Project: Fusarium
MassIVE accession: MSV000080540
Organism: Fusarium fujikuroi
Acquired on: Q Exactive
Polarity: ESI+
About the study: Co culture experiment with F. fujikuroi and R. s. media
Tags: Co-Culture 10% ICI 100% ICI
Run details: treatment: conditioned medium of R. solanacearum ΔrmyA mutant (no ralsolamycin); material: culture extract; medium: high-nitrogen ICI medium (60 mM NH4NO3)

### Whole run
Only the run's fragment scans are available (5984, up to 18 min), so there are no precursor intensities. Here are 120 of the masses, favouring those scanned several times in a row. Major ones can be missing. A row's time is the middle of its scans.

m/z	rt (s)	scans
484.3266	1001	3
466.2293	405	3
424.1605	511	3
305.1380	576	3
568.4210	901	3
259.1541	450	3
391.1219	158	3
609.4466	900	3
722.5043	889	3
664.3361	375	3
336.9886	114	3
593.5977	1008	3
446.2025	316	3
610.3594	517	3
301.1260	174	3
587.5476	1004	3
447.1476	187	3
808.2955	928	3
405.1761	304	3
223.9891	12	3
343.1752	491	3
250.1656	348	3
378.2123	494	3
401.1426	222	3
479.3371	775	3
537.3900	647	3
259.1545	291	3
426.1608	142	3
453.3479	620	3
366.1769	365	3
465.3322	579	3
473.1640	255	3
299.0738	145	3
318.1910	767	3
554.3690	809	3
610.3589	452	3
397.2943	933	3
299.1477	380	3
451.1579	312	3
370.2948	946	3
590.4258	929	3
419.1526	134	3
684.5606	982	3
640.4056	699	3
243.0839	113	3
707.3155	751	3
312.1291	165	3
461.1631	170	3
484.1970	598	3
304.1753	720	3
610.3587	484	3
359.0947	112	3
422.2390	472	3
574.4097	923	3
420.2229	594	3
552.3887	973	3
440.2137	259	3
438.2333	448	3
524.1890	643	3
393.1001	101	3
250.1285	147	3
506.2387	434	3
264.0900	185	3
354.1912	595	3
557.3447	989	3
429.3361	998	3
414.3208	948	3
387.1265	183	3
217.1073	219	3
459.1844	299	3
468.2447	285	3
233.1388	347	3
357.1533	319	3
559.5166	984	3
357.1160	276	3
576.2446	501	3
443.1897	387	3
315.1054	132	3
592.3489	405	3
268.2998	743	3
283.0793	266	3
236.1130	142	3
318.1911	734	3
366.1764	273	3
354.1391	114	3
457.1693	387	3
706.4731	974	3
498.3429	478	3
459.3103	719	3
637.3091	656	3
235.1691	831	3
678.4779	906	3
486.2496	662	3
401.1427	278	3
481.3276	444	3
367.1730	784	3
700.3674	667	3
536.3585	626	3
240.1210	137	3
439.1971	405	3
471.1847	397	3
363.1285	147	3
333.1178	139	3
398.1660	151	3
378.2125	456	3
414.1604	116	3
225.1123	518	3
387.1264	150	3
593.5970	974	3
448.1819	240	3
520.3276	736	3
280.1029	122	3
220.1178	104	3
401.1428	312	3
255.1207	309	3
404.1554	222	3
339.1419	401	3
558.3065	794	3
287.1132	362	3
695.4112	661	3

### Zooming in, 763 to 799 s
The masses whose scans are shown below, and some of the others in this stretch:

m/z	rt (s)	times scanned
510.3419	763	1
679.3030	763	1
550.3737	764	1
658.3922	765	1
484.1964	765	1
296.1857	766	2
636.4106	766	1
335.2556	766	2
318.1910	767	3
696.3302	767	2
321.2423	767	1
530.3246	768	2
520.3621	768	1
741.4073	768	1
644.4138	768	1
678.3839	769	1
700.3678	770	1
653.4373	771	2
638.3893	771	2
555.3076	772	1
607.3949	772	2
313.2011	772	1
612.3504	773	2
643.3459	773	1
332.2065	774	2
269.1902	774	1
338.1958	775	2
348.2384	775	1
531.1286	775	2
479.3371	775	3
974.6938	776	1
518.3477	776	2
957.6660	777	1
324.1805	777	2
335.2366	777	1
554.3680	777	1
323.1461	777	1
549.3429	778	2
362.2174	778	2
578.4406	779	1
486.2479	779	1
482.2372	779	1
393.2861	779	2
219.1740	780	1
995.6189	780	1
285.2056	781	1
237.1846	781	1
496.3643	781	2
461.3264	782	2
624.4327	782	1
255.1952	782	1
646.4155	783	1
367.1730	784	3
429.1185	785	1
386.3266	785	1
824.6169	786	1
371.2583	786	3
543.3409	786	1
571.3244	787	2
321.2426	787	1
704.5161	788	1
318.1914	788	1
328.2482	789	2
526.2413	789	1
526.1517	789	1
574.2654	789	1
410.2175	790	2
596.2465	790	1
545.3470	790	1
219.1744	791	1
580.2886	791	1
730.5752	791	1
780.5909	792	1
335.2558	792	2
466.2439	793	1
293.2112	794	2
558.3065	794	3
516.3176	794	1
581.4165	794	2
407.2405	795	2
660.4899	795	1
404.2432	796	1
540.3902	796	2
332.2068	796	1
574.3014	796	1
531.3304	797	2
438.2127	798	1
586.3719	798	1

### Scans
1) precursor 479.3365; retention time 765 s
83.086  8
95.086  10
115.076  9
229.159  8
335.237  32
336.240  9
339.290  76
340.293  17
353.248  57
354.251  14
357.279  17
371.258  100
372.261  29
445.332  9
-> Ion C28H47O6+, likely [M+H]+ of C28H46O6; structure open. Much of the strong signal is not assigned to this ion.

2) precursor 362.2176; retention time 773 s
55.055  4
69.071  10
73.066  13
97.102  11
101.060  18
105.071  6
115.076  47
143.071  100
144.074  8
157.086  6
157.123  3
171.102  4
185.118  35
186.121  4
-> Ion C17H32NO7+, likely [M+NH4]+ of C17H28O7; structure open.
Fragment ions:
- 185.118 C10H17O3+ (loss of C7H15NO4)
- 157.086 C8H13O3+
- 115.076 C6H11O2+
- 105.071 C8H9+
- 101.060 C5H9O2+
- 97.102 C7H13+
- 73.066 C4H9O+
- 69.071 C5H9+

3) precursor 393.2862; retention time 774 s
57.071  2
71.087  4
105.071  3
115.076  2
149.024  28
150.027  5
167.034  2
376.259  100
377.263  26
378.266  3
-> Tentative composition C21H37N4O3+.
Candidates for C21H33N3O3 [M+NH4]+, with the chance of each:
- 25% CC(C)(C)C(=O)Nc1cc(NC(=O)C(C)(C)C)cc(NC(=O)C(C)(C)C)c1
- 75% none of these
Fragment ions:
- 376.259 C21H34N3O3+ (loss of NH3)
- 149.024 C8H5O3+
- 71.087 C5H11+

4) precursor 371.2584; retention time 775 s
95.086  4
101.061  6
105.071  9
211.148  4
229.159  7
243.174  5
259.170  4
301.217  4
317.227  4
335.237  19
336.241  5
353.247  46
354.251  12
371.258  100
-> Composition C24H35O3+; not identified further. May be an in-source fragment.
Fragment ions:
- 371.258 C24H35O3+ precursor
- 353.247 C24H33O2+ (loss of H2O)
- 335.237 C24H31O+ (loss of 2 H2O)
- 317.227 C24H29+ (loss of 3 H2O)
- 301.217 C20H29O2+ (loss of C4H6O)
- 259.170 C17H23O2+ (loss of C7H12O)
- 243.174 C17H23O+ (loss of C7H12O2)
- 229.159 C16H21O+ (loss of C8H14O2)
- 211.148 C16H19+ (loss of C8H16O3)
- 105.071 C8H9+
- 101.061 C5H9O2+
- 95.086 C7H11+

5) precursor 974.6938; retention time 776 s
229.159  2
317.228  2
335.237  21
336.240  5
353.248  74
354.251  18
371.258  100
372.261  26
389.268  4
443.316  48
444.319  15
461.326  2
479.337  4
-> Appears at about the same time as scan 1, and the two masses fit one molecule, C28H46O6, as [M+H]+ there and [2M+NH4]+ here. That would make the ion C56H96NO12+.
Fragment ions:
- 443.316 C28H43O4+
- 389.268 C24H37O4+
- 371.258 C24H35O3+
- 353.248 C24H33O2+
- 335.237 C24H31O+

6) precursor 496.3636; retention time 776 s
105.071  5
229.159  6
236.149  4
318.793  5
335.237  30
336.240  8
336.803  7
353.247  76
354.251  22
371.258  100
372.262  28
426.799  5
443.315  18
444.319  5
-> Ion C28H50NO6+, likely [M+NH4]+ of C28H46O6; structure open. Much of the strong signal is not assigned to this ion.

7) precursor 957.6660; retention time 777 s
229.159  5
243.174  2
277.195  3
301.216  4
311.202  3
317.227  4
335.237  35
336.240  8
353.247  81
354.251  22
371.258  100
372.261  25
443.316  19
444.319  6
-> Comes out with scan 1, and together they fit one molecule, C28H46O6, as [M+H]+ there and [2M+H]+ here. So this ion is probably C56H93O12+.
Fragment ions:
- 443.316 C28H43O4+
- 371.258 C24H35O3+
- 353.247 C24H33O2+
- 335.237 C24H31O+
- 317.227 C24H29+
- 229.159 C16H21O+

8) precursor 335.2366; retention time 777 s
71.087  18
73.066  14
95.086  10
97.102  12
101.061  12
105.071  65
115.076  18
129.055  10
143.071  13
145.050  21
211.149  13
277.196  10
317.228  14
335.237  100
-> Tentative composition C24H31O+. May be an in-source fragment.
Fragment ions:
- 335.237 C24H31O+ precursor
- 317.228 C24H29+ (loss of H2O)
- 277.196 C21H25+ (loss of C3H6O)
- 211.149 C16H19+ (loss of C8H12O)
- 105.071 C8H9+
- 97.102 C7H13+
- 95.086 C7H11+
- 73.066 C4H9O+
- 71.087 C5H11+

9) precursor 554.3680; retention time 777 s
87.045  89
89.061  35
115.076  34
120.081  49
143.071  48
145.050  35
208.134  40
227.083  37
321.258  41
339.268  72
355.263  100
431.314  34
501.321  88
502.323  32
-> Tentative composition C30H52NO8+. This scan alone may not settle the call.
Fragment ions:
- 501.321 C30H45O6+ (loss of 2 H2O + NH3)
- 208.134 C12H18NO2+
- 145.050 C6H9O4+
- 115.076 C6H11O2+
- 87.045 C4H7O2+

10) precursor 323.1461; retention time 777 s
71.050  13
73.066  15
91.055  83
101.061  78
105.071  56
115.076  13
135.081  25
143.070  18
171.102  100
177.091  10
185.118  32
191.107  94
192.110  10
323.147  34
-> Ion C15H24NaO6+, likely [M+Na]+ of C15H24O6; structure open.
Fragment ions:
- 323.147 C15H24NaO6+ precursor
- 191.107 C12H15O2+
- 185.118 C10H17O3+ (loss of C5H7NaO3)
- 177.091 C11H13O2+
- 171.102 C9H15O3+ (loss of C6H9NaO3)
- 135.081 C9H11O+ (loss of C6H13NaO5)
- 115.076 C6H11O2+
- 105.071 C8H9+
- 101.061 C5H9O2+
- 91.055 C7H7+
- 73.066 C4H9O+
- 71.050 C4H7O+

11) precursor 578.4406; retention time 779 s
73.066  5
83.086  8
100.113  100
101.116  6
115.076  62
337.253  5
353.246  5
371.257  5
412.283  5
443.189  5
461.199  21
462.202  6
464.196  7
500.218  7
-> Candidate ion formulas, none certain: C34H60NO6+ 0.57. If C34H60NO6+: fragment formulas: 115.076 C6H11O2+, 83.086 C6H11+, 73.066 C4H9O+.

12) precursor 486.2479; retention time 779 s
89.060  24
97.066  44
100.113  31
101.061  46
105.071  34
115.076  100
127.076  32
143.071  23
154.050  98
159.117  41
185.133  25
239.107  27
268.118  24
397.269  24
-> Ion C27H36NO7+, likely [M+H]+ of C27H35NO7; structure open.
Fragment ions:
- 268.118 C13H18NO5+
- 239.107 C16H15O2+
- 185.133 C14H17+
- 159.117 C12H15+
- 154.050 C7H8NO3+
- 127.076 C7H11O2+
- 115.076 C6H11O2+
- 105.071 C8H9+
- 101.061 C5H9O2+
- 100.113 C6H14N+
- 97.066 C6H9O+

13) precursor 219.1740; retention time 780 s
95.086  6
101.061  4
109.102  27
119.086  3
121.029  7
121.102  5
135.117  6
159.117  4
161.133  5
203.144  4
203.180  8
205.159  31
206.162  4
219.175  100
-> Composition C15H23O+; not identified further.
Candidates for C15H24O2 [M+H-H2O]+, with the chance of each:
- 12% 2,6-di-tert-butyl-4-methoxyphenol, COc1cc(C(C)(C)C)c(O)c(C(C)(C)C)c1
- 10% 3,5-Di-tert-butyl-4-hydroxybenzyl alcohol, CC(C)(C)c1cc(CO)cc(C(C)(C)C)c1O
- 78% none of these
Fragment ions:
- 219.175 C15H23O+ precursor
- 205.159 C14H21O+ (loss of CH2)
- 203.144 C14H19O+ (loss of CH4)
- 161.133 C12H17+ (loss of C3H6O)
- 159.117 C12H15+ (loss of C3H8O)
- 135.117 C10H15+ (loss of C5H8O)
- 121.102 C9H13+ (loss of C6H10O)
- 119.086 C9H11+ (loss of C6H12O)
- 109.102 C8H13+ (loss of C7H10O)
- 95.086 C7H11+ (loss of C8H12O)

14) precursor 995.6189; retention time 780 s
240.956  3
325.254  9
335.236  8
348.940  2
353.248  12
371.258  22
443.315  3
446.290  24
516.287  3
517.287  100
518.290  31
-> This mass peaks at the same time as that of scan 1, and together they fit one molecule, C28H46O6, as [M+H]+ there and [2M+K]+ here. So this ion is probably C56H92KO12+.
Fragment ions:
- 517.287 C35H42KO+
- 335.236 C19H36KO2+

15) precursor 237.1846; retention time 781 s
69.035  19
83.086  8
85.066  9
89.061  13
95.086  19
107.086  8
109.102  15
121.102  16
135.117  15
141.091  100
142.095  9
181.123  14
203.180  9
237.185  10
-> Composition C15H25O2+; not identified further.
Fragment ions:
- 237.185 C15H25O2+ precursor
- 181.123 C11H17O2+ (loss of C4H8)
- 141.091 C8H13O2+ (loss of C7H12)
- 135.117 C10H15+ (loss of C5H10O2)
- 121.102 C9H13+ (loss of C6H12O2)
- 109.102 C8H13+ (loss of C7H12O2)
- 107.086 C8H11+ (loss of C7H14O2)
- 95.086 C7H11+ (loss of C8H14O2)
- 85.066 C5H9O+ (loss of C10H16O)
- 83.086 C6H11+ (loss of C9H14O2)
- 69.035 C4H5O+ (loss of C11H20O)

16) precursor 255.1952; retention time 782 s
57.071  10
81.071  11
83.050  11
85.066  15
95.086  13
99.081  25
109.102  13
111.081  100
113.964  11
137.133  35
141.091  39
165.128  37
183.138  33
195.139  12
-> Ion C15H27O3+, likely [M+H]+ of C15H26O3; structure open.
Fragment ions:
- 195.139 C12H19O2+ (loss of C3H8O)
- 183.138 C11H19O2+ (loss of C4H8O)
- 165.128 C11H17O+ (loss of C4H10O2)
- 141.091 C8H13O2+ (loss of C7H14O)
- 137.133 C10H17+ (loss of C5H10O3)
- 111.081 C7H11O+ (loss of C8H16O2)
- 109.102 C8H13+ (loss of C7H14O3)
- 99.081 C6H11O+ (loss of C9H16O2)
- 95.086 C7H11+ (loss of C8H16O3)
- 85.066 C5H9O+ (loss of C10H18O2)
- 83.050 C5H7O+ (loss of C10H20O2)
- 81.071 C6H9+ (loss of C9H18O3)
- 57.071 C4H9+ (loss of C11H18O3)

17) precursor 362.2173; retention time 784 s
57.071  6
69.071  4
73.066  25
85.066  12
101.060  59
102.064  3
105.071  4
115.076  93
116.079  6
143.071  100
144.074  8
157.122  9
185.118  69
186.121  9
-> Ion C17H32NO7+, likely [M+NH4]+ of C17H28O7; structure open.
Fragment ions:
- 185.118 C10H17O3+ (loss of C7H15NO4)
- 157.122 C9H17O2+
- 115.076 C6H11O2+
- 101.060 C5H9O2+
- 85.066 C5H9O+
- 73.066 C4H9O+
- 69.071 C5H9+
- 57.071 C4H9+

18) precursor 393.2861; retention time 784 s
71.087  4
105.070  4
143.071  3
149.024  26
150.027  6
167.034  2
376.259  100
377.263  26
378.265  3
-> Tentative composition C21H37N4O3+.
Candidates for C21H33N3O3 [M+NH4]+, with the chance of each:
- 25% CC(C)(C)C(=O)Nc1cc(NC(=O)C(C)(C)C)cc(NC(=O)C(C)(C)C)c1
- 75% none of these
Fragment ions:
- 376.259 C21H34N3O3+ (loss of NH3)
- 149.024 C8H5O3+
- 105.070 C8H9+

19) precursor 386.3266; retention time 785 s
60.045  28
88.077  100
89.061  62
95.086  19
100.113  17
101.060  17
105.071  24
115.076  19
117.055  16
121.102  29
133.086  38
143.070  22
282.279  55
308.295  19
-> Composition C22H44NO4+; not identified further.
Fragment ions:
- 308.295 C20H38NO+ (loss of C2H6O3)
- 282.279 C18H36NO+ (loss of C4H8O3)
- 121.102 C9H13+
- 117.055 C5H9O3+
- 115.076 C6H11O2+
- 105.071 C8H9+
- 101.060 C5H9O2+
- 100.113 C6H14N+
- 95.086 C7H11+
- 88.077 C4H10NO+
- 60.045 C2H6NO+

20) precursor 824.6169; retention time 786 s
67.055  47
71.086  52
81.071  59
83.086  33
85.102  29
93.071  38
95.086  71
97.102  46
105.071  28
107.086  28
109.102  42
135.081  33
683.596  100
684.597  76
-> phosphatidylethanolamine; PE 42:4; C47H86NO8P; [M+H]+.
Fragment ions:
- 684.597 C44H78NO4+ (loss of C3H9O4P)
- 683.596 C45H79O4+ (loss of C2H8NO4P)
- 135.081 C9H11O+
- 109.102 C8H13+
- 107.086 C8H11+
- 105.071 C8H9+
- 97.102 C7H13+
- 95.086 C7H11+
- 93.071 C7H9+
- 85.102 C6H13+
- 83.086 C6H11+
- 81.071 C6H9+
- 71.086 C5H11+
- 67.055 C5H7+

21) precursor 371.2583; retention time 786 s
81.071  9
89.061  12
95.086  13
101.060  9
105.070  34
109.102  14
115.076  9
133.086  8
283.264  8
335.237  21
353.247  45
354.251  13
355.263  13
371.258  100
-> Composition C24H35O3+; not identified further. May be an in-source fragment.
Fragment ions:
- 371.258 C24H35O3+ precursor
- 353.247 C24H33O2+ (loss of H2O)
- 335.237 C24H31O+ (loss of 2 H2O)
- 115.076 C6H11O2+
- 109.102 C8H13+
- 105.070 C8H9+
- 101.060 C5H9O2+
- 95.086 C7H11+
- 81.071 C6H9+

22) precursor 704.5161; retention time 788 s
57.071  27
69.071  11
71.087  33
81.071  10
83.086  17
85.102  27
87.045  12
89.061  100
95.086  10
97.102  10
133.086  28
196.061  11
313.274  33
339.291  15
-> [M+NH4]+ of C34H70O13; a weak lead is CCCCCCCCCCOCCOCCOCCOCCOCCOCCOCCOCCOCCOCCOCCOCCO or something close to it. Likely class: Organooxygen compounds.
Candidates for C34H70O13 [M+NH4]+, with the chance of each:
- 29% CCCCCCCCCCOCCOCCOCCOCCOCCOCCOCCOCCOCCOCCOCCOCCO
- 71% none of these
Fragment ions:
- 339.291 C21H39O3+
- 313.274 C19H37O3+
- 196.061 C9H10NO4+
- 133.086 C6H13O3+
- 97.102 C7H13+
- 95.086 C7H11+
- 89.061 C4H9O2+
- 87.045 C4H7O2+
- 85.102 C6H13+
- 83.086 C6H11+
- 81.071 C6H9+
- 71.087 C5H11+
- 69.071 C5H9+
- 57.071 C4H9+

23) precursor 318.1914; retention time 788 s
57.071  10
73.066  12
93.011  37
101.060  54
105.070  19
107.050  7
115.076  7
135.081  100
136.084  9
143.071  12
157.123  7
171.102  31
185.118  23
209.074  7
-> Ion C15H28NO6+, likely [M+NH4]+ of C15H24O6; structure open. This scan alone may not settle the call.
Fragment ions:
- 185.118 C10H17O3+ (loss of C5H11NO3)
- 171.102 C9H15O3+ (loss of C6H13NO3)
- 157.123 C9H17O2+ (loss of C6H11NO4)
- 135.081 C9H11O+
- 115.076 C6H11O2+
- 107.050 C7H7O+
- 105.070 C8H9+
- 101.060 C5H9O2+
- 73.066 C4H9O+
- 57.071 C4H9+

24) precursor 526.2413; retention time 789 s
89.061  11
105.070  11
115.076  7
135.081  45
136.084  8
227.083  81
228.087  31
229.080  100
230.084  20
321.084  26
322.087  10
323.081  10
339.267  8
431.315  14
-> Low-mass fragments fit 105.070 C8H9+, 89.061 C4H9O2+.

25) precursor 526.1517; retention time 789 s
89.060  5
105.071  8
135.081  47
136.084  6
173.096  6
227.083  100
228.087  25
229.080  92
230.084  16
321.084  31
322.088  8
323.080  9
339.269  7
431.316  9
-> Low-mass fragments fit 105.071 C8H9+, 89.060 C4H9O2+.

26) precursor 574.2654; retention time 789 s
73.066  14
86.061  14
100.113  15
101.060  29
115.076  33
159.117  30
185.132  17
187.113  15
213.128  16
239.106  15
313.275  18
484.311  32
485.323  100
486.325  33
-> Ion C30H40NO10+, likely [M+H]+ of C30H39NO10; structure open. This scan alone may not settle the call.
Fragment ions:
- 239.106 C16H15O2+
- 213.128 C15H17O+
- 187.113 C13H15O+
- 185.132 C14H17+
- 159.117 C12H15+
- 115.076 C6H11O2+
- 101.060 C5H9O2+
- 100.113 C6H14N+
- 86.061 C4H8NO+
- 73.066 C4H9O+

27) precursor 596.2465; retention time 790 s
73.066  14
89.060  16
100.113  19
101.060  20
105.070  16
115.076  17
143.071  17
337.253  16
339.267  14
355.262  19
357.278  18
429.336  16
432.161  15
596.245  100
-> Ion C30H39NNaO10+, likely [M+Na]+ of C30H39NO10; structure open. Another ion of the same compound would help confirm this.
Fragment ions:
- 596.245 C30H39NNaO10+ precursor
- 357.278 C24H37O2+
- 115.076 C6H11O2+
- 105.070 C8H9+
- 101.060 C5H9O2+
- 100.113 C6H14N+
- 89.060 C4H9O2+
- 73.066 C4H9O+

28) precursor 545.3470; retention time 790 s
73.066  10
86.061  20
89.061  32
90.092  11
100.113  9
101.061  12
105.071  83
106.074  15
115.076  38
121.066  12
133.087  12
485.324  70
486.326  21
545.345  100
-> Ion C30H50NaO7+, likely [M+Na]+ of C30H50O7; structure open.
Fragment ions:
- 545.345 C30H50NaO7+ precursor
- 485.324 C28H46NaO5+ (loss of C2H4O2)
- 121.066 C8H9O+
- 115.076 C6H11O2+
- 105.071 C8H9+
- 101.061 C5H9O2+
- 73.066 C4H9O+

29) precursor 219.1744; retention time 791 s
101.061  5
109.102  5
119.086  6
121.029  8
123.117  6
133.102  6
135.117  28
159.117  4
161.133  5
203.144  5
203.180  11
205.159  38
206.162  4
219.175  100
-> Composition C15H23O+; not identified further.
Candidates for C15H24O2 [M+H-H2O]+, with the chance of each:
- 12% 2,6-di-tert-butyl-4-methoxyphenol, COc1cc(C(C)(C)C)c(O)c(C(C)(C)C)c1
- 10% 3,5-Di-tert-butyl-4-hydroxybenzyl alcohol, CC(C)(C)c1cc(CO)cc(C(C)(C)C)c1O
- 78% none of these
Fragment ions:
- 219.175 C15H23O+ precursor
- 205.159 C14H21O+ (loss of CH2)
- 203.144 C14H19O+ (loss of CH4)
- 161.133 C12H17+ (loss of C3H6O)
- 159.117 C12H15+ (loss of C3H8O)
- 135.117 C10H15+ (loss of C5H8O)
- 133.102 C10H13+ (loss of C5H10O)
- 123.117 C9H15+ (loss of C6H8O)
- 119.086 C9H11+ (loss of C6H12O)
- 109.102 C8H13+ (loss of C7H10O)

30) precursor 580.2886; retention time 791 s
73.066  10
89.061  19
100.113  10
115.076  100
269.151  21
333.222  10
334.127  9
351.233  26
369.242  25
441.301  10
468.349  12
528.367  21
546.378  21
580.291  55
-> Low-mass fragments fit 100.113 C6H14N+, 89.061 C4H9O2+, 73.066 C4H9O+. Commonly read as 89.061 (polyethylene glycol unit), though other structures fit.

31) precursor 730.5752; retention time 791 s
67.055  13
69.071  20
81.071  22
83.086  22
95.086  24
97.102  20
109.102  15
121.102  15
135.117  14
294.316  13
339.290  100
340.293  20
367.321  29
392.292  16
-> Composition C41H81NO7P+; not identified further. Likely class: Glycerophospholipids.
Fragment ions:
- 392.292 C20H43NO4P+
- 367.321 C23H43O3+
- 339.290 C21H39O3+
- 294.316 C20H40N+
- 135.117 C10H15+
- 121.102 C9H13+
- 109.102 C8H13+
- 97.102 C7H13+
- 95.086 C7H11+
- 83.086 C6H11+
- 81.071 C6H9+
- 69.071 C5H9+
- 67.055 C5H7+

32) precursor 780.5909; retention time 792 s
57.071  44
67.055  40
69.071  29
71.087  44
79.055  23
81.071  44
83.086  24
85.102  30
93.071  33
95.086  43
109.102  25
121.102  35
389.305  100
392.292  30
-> Composition C45H83NO7P+; not identified further. Likely class: Glycerophospholipids.
Fragment ions:
- 392.292 C20H43NO4P+
- 389.305 C25H41O3+
- 121.102 C9H13+
- 109.102 C8H13+
- 95.086 C7H11+
- 93.071 C7H9+
- 85.102 C6H13+
- 83.086 C6H11+
- 81.071 C6H9+
- 79.055 C6H7+
- 71.087 C5H11+
- 69.071 C5H9+
- 67.055 C5H7+
- 57.071 C4H9+

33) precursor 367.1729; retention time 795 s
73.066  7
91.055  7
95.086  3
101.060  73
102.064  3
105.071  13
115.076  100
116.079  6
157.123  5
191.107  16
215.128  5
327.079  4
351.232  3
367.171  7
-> Ion C17H28NaO7+, likely [M+Na]+ of C17H28O7; structure open. Another ion of the same compound would help confirm this.
Fragment ions:
- 367.171 C17H28NaO7+ precursor
- 191.107 C12H15O2+
- 157.123 C9H17O2+
- 115.076 C6H11O2+
- 105.071 C8H9+
- 101.060 C5H9O2+
- 91.055 C7H7+
- 73.066 C4H9O+

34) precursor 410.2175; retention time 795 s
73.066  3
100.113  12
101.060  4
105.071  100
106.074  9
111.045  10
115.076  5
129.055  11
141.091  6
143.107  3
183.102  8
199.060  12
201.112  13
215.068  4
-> Tentative composition C21H32NO7+.
Fragment ions:
- 201.112 C10H17O4+
- 199.060 C9H11O5+
- 183.102 C10H15O3+
- 141.091 C8H13O2+
- 129.055 C6H9O3+
- 115.076 C6H11O2+
- 111.045 C6H7O2+
- 105.071 C8H9+
- 100.113 C6H14N+

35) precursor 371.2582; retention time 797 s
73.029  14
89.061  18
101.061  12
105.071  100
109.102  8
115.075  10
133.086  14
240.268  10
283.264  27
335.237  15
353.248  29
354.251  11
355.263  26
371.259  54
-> Composition C24H35O3+; not identified further.
Fragment ions:
- 371.259 C24H35O3+ precursor
- 353.248 C24H33O2+ (loss of H2O)
- 335.237 C24H31O+ (loss of 2 H2O)
- 115.075 C6H11O2+
- 109.102 C8H13+
- 105.071 C8H9+
- 101.061 C5H9O2+
- 73.029 C3H5O2+

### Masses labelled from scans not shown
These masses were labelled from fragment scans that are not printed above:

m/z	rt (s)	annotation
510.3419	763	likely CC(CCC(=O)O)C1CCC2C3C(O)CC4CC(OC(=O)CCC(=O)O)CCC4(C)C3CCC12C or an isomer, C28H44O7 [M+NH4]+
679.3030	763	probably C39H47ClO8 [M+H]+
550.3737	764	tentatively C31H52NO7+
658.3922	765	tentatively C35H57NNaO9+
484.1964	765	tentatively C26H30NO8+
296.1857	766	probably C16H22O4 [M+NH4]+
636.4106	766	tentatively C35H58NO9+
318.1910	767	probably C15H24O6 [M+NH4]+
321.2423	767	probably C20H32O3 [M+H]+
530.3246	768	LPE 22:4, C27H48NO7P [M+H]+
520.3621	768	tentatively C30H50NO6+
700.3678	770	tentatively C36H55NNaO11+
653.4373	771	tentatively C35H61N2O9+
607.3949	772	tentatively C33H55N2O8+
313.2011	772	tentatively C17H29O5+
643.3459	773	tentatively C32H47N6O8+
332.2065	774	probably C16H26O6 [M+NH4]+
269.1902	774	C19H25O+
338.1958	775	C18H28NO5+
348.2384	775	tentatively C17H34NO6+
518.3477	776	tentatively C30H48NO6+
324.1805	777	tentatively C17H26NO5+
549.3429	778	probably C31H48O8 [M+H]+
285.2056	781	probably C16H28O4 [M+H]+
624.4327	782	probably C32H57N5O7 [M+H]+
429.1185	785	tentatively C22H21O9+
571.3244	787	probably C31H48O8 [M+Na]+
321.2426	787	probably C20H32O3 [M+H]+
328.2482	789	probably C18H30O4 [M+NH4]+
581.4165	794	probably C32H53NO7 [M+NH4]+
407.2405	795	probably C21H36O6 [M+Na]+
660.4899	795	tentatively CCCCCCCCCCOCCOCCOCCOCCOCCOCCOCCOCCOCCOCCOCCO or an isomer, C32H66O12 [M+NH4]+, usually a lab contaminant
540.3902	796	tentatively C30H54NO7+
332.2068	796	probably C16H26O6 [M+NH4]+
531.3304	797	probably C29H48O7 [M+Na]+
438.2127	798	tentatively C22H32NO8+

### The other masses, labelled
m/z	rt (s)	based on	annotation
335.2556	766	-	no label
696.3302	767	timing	probably [M+NH4]+ of the molecule that gives 679.3030 (C39H47ClO8)
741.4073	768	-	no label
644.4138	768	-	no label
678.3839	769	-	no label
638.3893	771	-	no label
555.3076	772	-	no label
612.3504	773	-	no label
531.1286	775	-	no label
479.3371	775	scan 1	probably C28H46O6 [M+H]+ (the spectrum may be mixed)
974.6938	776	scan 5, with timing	probably [2M+NH4]+ of the molecule that gives 479.3371 (C28H46O6)
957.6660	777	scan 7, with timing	probably [2M+H]+ of the molecule that gives 479.3371 (C28H46O6)
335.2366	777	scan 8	tentatively C24H31O+
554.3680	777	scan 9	tentatively C30H52NO8+
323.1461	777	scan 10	probably C15H24O6 [M+Na]+
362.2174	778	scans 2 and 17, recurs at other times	probably C17H28O7 [M+NH4]+ (perhaps background, or a peak's tail)
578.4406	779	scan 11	no label
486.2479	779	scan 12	probably C27H35NO7 [M+H]+
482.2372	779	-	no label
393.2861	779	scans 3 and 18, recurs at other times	tentatively C21H37N4O3+ (perhaps background, or a peak's tail)
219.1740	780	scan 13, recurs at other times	C15H23O+ (perhaps background, or a peak's tail)
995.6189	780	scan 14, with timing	probably [2M+K]+ of the molecule that gives 479.3371 (C28H46O6)
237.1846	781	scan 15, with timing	probably [M+H-H2O]+ of the molecule that gives 255.1952 (C15H26O3)
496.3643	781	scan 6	probably C28H46O6 [M+NH4]+ (the spectrum may be mixed)
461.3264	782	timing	probably [M+H-H2O]+ of the molecule that gives 496.3643 (C28H46O6)
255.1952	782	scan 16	probably C15H26O3 [M+H]+
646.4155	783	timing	probably [M+Na]+ of the molecule that gives 624.4327 (C32H57N5O7)
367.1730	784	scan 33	probably C17H28O7 [M+Na]+
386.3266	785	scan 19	C22H44NO4+
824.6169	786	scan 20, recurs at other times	PE 42:4, C47H86NO8P [M+H]+ (perhaps background, or a peak's tail)
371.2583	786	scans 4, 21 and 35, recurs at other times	C24H35O3+ (perhaps background, or a peak's tail)
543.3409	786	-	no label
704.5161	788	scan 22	tentatively CCCCCCCCCCOCCOCCOCCOCCOCCOCCOCCOCCOCCOCCOCCOCCO or an isomer, C34H70O13 [M+NH4]+, usually a lab contaminant
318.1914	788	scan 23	probably C15H24O6 [M+NH4]+
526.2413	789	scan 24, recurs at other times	no label (perhaps background, or a peak's tail)
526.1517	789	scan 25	no label
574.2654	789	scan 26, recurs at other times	probably C30H39NO10 [M+H]+ (perhaps background, or a peak's tail)
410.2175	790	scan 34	tentatively C21H32NO7+
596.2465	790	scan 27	probably C30H39NO10 [M+Na]+
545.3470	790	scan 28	probably C30H50O7 [M+Na]+
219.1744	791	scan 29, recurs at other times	C15H23O+ (perhaps background, or a peak's tail)
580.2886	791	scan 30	no label
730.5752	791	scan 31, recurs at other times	C41H81NO7P+ (perhaps background, or a peak's tail)
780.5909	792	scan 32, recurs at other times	C45H83NO7P+ (perhaps background, or a peak's tail)
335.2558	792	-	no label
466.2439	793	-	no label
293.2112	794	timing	probably [M+H-H2O]+ of the molecule that gives 328.2482 (C18H30O4)
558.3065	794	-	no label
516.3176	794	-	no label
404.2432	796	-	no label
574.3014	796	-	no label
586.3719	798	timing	probably [M+Na]+ of the molecule that gives 581.4165 (C32H53NO7)

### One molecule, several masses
- At 763 s, 2 masses probably come from one molecule, C39H47ClO8: 679.3030 [M+H]+ and 696.3302 [M+NH4]+.
- At 775 s, 4 masses probably come from one molecule, C28H46O6: 479.3371 [M+H]+, 957.6660 [2M+H]+, 974.6938 [2M+NH4]+ and 995.6189 [2M+K]+.
- At 781 s, 2 masses probably come from one molecule, C28H46O6: 496.3643 [M+NH4]+ and 461.3264 [M+H-H2O]+.
- At 782 s, 2 masses probably come from one molecule, C32H57N5O7: 624.4327 [M+H]+ and 646.4155 [M+Na]+.
- At 782 s, 2 masses probably come from one molecule, C15H26O3: 255.1952 [M+H]+ and 237.1846 [M+H-H2O]+.
- At 789 s, 2 masses probably come from one molecule, C18H30O4: 328.2482 [M+NH4]+ and 293.2112 [M+H-H2O]+.
- At 794 s, 2 masses probably come from one molecule, C32H53NO7: 581.4165 [M+NH4]+ and 586.3719 [M+Na]+.